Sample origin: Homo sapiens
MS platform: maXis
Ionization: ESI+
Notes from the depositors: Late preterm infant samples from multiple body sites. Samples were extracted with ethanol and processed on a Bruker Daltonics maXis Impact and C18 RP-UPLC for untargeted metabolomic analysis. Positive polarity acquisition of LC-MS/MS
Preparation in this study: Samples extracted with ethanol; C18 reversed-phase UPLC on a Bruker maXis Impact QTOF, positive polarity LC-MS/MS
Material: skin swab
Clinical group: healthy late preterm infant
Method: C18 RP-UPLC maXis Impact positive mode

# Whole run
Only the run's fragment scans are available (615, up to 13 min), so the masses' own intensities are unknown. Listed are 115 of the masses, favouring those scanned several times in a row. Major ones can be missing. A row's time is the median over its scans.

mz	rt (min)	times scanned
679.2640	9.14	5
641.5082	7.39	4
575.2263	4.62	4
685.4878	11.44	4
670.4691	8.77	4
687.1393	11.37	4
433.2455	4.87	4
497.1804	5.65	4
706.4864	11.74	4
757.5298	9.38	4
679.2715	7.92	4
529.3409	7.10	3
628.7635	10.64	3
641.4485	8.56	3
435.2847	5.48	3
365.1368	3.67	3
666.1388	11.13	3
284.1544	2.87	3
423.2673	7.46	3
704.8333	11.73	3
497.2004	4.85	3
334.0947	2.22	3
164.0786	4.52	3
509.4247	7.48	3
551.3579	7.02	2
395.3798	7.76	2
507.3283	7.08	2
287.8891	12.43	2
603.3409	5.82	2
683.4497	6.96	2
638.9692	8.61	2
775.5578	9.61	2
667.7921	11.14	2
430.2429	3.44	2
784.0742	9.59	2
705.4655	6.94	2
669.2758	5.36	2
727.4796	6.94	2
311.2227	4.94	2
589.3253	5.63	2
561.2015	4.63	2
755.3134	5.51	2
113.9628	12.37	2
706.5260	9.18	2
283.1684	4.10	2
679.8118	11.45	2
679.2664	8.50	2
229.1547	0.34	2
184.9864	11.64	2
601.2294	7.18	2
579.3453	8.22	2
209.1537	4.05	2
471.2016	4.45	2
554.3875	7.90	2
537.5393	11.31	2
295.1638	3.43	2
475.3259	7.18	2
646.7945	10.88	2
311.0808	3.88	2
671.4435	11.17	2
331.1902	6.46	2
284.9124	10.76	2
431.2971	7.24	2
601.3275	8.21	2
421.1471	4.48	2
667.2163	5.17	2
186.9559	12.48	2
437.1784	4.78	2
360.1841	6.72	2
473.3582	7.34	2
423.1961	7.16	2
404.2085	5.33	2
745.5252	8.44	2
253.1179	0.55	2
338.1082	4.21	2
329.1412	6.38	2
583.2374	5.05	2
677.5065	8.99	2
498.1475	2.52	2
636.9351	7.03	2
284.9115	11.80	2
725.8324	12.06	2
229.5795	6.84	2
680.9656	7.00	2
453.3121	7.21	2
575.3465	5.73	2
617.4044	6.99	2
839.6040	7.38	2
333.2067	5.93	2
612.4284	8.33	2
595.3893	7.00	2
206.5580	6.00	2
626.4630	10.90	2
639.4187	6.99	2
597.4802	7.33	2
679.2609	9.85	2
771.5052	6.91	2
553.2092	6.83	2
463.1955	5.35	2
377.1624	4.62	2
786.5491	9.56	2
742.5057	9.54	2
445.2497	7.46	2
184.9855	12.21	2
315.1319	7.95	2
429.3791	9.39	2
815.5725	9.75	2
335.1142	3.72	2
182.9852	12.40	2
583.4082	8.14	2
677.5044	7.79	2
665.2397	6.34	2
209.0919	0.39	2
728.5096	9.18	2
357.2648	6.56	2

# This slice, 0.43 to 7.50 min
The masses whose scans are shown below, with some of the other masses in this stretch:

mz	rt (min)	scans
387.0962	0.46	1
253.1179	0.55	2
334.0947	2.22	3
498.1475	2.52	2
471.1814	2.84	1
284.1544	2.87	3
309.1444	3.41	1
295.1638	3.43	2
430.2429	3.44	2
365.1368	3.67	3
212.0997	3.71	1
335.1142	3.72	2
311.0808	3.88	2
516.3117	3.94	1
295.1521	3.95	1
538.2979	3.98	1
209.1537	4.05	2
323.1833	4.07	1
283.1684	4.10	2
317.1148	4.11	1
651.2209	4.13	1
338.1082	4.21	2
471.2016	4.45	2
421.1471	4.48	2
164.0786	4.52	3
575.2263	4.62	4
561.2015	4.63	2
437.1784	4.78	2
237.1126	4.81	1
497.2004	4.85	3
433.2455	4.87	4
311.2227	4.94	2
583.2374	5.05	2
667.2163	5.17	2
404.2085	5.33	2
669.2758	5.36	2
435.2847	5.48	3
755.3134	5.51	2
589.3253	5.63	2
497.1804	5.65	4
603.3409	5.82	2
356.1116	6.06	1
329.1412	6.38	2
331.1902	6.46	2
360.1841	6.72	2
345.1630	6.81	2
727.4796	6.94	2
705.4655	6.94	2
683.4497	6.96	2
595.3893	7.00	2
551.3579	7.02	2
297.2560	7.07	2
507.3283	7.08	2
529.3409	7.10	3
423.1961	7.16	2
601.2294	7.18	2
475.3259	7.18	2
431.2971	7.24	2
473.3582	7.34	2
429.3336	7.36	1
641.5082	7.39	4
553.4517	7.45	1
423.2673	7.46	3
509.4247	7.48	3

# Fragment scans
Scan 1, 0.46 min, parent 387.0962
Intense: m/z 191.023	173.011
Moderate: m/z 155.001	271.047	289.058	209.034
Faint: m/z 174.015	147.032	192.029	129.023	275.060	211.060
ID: Likely metal adduct ion.

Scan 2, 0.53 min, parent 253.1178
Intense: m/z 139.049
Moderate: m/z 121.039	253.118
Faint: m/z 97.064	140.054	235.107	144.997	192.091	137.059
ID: C12H17N2O4+; most likely C12H16N2O4 as [M+H]+. No structure assigned. A better scan would help confirm this.
Assigned peaks: m/z 253.118 C12H17N2O4+ precursor; m/z 235.107 C12H15N2O3+; m/z 139.049 C6H7N2O2+; m/z 121.039 C6H5N2O+; m/z 97.064 C6H9O+

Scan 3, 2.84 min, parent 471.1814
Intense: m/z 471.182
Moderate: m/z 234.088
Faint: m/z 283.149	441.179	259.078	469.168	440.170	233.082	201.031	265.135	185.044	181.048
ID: C20H32NaO11+; most likely C20H32O11 as [M+Na]+. No structure assigned. A better scan would help confirm this.
Candidates for C20H32O11 [M+Na]+, with the chance of each: COc1cc(OC(CO)COC2OC(CO)C(O)C(O)C2O)c(OC)cc1CCCO, p=0.21; COc1cc(CCCO)cc(OC)c1OC(CO)COC1OC(CO)C(O)C(O)C1O (in silico), p=0.14; none of these, p=0.65
Assigned peaks: m/z 471.182 C20H32NaO11+ precursor; m/z 283.149 C13H24NaO5+; m/z 233.082 C13H13O4+; m/z 185.044 C8H9O5+

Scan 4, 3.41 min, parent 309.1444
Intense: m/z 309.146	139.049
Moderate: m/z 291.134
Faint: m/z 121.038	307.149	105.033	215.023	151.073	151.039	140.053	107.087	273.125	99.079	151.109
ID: C15H21N2O5+; most likely C15H20N2O5 as [M+H]+. No structure assigned.
Assigned peaks: m/z 309.146 C15H21N2O5+ precursor; m/z 291.134 C15H19N2O4+; m/z 151.109 C10H15O+; m/z 151.073 C9H11O2+; m/z 151.039 C8H7O3+; m/z 139.049 C6H7N2O2+; m/z 121.038 C6H5N2O+; m/z 107.087 C8H11+; m/z 105.033 C7H5O+; m/z 99.079 C6H11O+

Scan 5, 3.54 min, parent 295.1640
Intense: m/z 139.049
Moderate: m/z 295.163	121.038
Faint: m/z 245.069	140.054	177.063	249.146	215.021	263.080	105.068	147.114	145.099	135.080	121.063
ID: C15H23N2O4+; most likely C15H22N2O4 as [M+H]+. No structure assigned. A better scan would help confirm this.
Assigned peaks: m/z 295.163 C15H23N2O4+ precursor; m/z 147.114 C11H15+; m/z 139.049 C6H7N2O2+; m/z 135.080 C9H11O+; m/z 121.063 C8H9O+; m/z 121.038 C6H5N2O+; m/z 105.068 C8H9+

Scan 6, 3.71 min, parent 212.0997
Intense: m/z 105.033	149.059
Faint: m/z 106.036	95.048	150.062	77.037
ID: Likely 2-(2-Hydroxyethoxy)ethyl benzoate, O=C(OCCOCCO)c1ccccc1 (C11H14O4, [M+H]+). Class: Benzene and substituted derivatives. What was isolated is the M+1 isotope of that ion.

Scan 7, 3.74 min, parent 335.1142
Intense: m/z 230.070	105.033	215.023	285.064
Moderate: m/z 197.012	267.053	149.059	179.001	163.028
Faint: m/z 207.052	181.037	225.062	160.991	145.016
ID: Likely metal adduct ion.

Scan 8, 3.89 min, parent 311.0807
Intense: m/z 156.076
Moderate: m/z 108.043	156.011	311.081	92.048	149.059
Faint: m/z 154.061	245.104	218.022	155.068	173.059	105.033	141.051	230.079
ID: Likely Sulfadimethoxine, COc1cc(NS(=O)(=O)c2ccc(N)cc2)nc(OC)n1 (C12H14N4O4S, [M+H]+). Class: Benzene and substituted derivatives.
Candidates for C12H14N4O4S [M+H]+, with the chance of each: Sulfadimethoxine, COc1cc(NS(=O)(=O)c2ccc(N)cc2)nc(OC)n1, p=0.78; sulphamoprine, COc1cc(OC)nc(NS(=O)(=O)c2ccc(N)cc2)n1, p=0.09; Sulfadoxine, COc1ncnc(NS(=O)(=O)c2ccc(N)cc2)c1OC, p=0.05; none of these, p=0.08
Assigned peaks: m/z 311.081 C12H15N4O4S+ precursor; m/z 245.104 C12H13N4O2+; m/z 218.022 C6H8N3O4S+ (*S(=O)(=O)Nc1cc(OC)nc(OC)n1); m/z 156.076 C6H10N3O2+ (*Nc1cc(OC)nc(OC)n1); m/z 156.011 C6H6NO2S+ (*S(=O)(=O)c1ccc(N)cc1); m/z 154.061 C6H8N3O2+ (*Nc1cc(OC)nc(OC)n1); m/z 149.059 C9H9O2+; m/z 108.043 C6H6NO+; m/z 105.033 C7H5O+; m/z 92.048 C6H6N+ (*c1ccc(N)cc1)

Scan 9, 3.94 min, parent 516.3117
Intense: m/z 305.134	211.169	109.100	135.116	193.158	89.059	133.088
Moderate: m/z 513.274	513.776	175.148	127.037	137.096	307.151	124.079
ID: Best ion formula, uncertain: C26H46NO9+. A better scan would help confirm this.
Assigned peaks: m/z 211.169 C13H23O2+; m/z 193.158 C13H21O+; m/z 175.148 C13H19+; m/z 137.096 C9H13O+; m/z 135.116 C10H15+; m/z 127.037 C6H7O3+; m/z 109.100 C8H13+; m/z 89.059 C4H9O2+

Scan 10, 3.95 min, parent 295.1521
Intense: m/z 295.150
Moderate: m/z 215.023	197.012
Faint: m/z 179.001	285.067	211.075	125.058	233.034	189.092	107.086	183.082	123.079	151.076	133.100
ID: Precursor loses C6H10O5 to 133.100. Small ions: 107.086 C8H11+.

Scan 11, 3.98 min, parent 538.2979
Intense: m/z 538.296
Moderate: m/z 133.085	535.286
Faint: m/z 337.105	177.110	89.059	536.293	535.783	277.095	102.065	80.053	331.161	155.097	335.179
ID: Best ion formula, uncertain: C26H45NNaO9+. Another ion of the same compound would help confirm this.
Assigned peaks: m/z 538.296 C26H45NNaO9+ precursor; m/z 335.179 C17H28NaO5+; m/z 177.110 C8H17O4+; m/z 133.085 C6H13O3+; m/z 89.059 C4H9O2+

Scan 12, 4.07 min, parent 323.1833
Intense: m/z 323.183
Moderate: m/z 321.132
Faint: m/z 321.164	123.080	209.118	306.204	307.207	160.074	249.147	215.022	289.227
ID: Ion formula C16H28NaO5+; adduct and structure open. A better scan would help confirm this.

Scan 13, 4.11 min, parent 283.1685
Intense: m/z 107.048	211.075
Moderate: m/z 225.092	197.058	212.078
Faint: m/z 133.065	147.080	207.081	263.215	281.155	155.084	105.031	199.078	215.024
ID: Best ion formula, uncertain: C19H23O2+.
Assigned peaks: m/z 225.092 C15H13O2+; m/z 211.075 C14H11O2+; m/z 197.058 C13H9O2+; m/z 155.084 C12H11+; m/z 147.080 C10H11O+; m/z 133.065 C9H9O+; m/z 107.048 C7H7O+; m/z 105.031 C7H5O+

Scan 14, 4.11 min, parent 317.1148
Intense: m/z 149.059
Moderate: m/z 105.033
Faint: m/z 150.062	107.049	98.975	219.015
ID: C15H22ClO5+; most likely C15H21ClO5 as [M+H]+. No structure assigned. A better scan would help confirm this.
Candidates for C15H21ClO5 [M+H]+, with the chance of each: 2-[2-[2-(2-chloroethoxy)ethoxy]ethoxy]ethyl benzoate, O=C(OCCOCCOCCOCCCl)c1ccccc1 (in silico), p=0.10; none of these, p=0.90
Assigned peaks: m/z 149.059 C9H9O2+; m/z 105.033 C7H5O+

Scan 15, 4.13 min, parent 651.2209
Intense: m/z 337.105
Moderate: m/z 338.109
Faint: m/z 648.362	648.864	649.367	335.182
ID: Best ion formula, uncertain: C36H36NaO10+.

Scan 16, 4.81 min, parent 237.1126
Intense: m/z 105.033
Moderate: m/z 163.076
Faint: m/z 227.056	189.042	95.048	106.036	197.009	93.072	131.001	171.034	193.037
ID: C13H17O4+; most likely C13H16O4 as [M+H]+. No structure assigned. Class: Benzene and substituted derivatives.
Assigned peaks: m/z 163.076 C10H11O2+; m/z 105.033 C7H5O+; m/z 95.048 C6H7O+

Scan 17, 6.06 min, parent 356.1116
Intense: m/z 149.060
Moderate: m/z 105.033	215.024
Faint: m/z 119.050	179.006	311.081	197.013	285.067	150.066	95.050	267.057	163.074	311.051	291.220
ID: Formula candidates: C15H19FN3O4S+, score 0.46.

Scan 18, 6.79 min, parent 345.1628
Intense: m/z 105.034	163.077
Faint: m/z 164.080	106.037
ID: Best ion formula, uncertain: C20H23O5+. What was isolated is the M+2 isotope of that ion.

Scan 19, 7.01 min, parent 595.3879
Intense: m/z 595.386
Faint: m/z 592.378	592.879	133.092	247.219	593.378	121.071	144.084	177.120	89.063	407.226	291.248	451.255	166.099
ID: Best ion formula, uncertain: C31H56NaO9+. A better scan would help confirm this.

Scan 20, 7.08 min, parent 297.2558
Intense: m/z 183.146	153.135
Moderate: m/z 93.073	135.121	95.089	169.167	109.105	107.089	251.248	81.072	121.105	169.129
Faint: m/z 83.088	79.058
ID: Precursor loses CH2O2 to 251.248.

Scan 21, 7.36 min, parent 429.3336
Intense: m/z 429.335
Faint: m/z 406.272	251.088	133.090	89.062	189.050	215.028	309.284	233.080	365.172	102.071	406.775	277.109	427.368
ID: Best ion formula, uncertain: C23H45N2O5+. Another ion of the same compound would help confirm this.

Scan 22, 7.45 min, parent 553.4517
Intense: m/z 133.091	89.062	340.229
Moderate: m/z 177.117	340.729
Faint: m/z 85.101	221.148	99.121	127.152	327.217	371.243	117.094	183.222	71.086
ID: Small ions: 85.101 C6H13+, 71.086 C5H11+.

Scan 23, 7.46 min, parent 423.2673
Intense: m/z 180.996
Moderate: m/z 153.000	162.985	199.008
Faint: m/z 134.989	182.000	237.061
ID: Formula candidates: C23H39N2O3S+, score 0.17.

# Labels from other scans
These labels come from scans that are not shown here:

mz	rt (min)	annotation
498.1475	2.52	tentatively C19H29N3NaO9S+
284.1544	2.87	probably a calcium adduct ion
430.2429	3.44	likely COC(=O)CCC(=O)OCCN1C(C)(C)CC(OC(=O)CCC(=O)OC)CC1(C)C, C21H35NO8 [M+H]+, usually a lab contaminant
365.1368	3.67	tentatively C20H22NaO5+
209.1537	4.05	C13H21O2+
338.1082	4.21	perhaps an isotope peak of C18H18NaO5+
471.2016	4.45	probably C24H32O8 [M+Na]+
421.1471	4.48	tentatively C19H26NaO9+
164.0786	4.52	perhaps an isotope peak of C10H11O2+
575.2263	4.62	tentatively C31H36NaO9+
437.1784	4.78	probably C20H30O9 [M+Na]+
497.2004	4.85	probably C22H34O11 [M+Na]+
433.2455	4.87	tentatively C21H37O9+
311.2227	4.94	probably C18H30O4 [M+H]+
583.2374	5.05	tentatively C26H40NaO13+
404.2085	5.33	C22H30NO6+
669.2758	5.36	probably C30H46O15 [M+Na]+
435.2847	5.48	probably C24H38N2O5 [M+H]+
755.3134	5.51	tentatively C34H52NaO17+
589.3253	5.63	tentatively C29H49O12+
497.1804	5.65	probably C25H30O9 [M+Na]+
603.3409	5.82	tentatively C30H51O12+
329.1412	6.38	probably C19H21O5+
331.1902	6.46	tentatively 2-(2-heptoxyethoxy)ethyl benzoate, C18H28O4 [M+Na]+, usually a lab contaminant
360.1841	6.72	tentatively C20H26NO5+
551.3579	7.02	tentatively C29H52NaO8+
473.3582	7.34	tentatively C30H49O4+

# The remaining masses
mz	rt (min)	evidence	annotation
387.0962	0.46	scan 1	probably a metal adduct ion
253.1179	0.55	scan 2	probably C12H16N2O4 [M+H]+
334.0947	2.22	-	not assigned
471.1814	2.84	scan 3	probably C20H32O11 [M+Na]+
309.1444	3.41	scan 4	probably C15H20N2O5 [M+H]+
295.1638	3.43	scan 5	probably C15H22N2O4 [M+H]+
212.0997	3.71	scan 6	perhaps an isotope peak of C11H15O4+
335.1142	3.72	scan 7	probably a metal adduct ion
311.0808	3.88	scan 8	likely Sulfadimethoxine, C12H14N4O4S [M+H]+, often an added standard
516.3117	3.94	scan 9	tentatively C26H46NO9+
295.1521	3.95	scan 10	not assigned
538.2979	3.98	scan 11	tentatively C26H45NNaO9+
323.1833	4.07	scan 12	probably C16H28NaO5+
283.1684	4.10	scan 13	tentatively C19H23O2+
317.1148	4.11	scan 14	probably C15H21ClO5 [M+H]+
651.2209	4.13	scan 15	tentatively C36H36NaO10+
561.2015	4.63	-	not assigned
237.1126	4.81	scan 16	probably C13H16O4 [M+H]+
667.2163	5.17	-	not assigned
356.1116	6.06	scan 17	not assigned
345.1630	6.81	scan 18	perhaps an isotope peak of C20H23O5+
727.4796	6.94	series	probably a PEG-type polymer or detergent, in a series 44.026 Da apart in neutral mass
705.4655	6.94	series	probably a PEG-type polymer or detergent, in a series 44.026 Da apart in neutral mass
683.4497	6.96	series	probably a PEG-type polymer or detergent, in a series 44.026 Da apart in neutral mass
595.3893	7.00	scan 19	tentatively C31H56NaO9+, in a PEG-type series, so probably a contaminant
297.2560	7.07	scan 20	not assigned
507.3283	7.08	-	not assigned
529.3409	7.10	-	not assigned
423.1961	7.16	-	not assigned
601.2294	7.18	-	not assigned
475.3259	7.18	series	probably a PEG-type polymer or detergent, in a series 44.026 Da apart in neutral mass
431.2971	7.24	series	probably a PEG-type polymer or detergent, in a series 44.026 Da apart in neutral mass
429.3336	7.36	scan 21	tentatively C23H45N2O5+
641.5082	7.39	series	probably a PEG-type polymer or detergent, in a series 44.026 Da apart in neutral mass
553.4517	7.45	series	probably a PEG-type polymer or detergent, in a series 44.026 Da apart in neutral mass
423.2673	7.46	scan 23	not assigned
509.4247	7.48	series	probably a PEG-type polymer or detergent, in a series 44.026 Da apart in neutral mass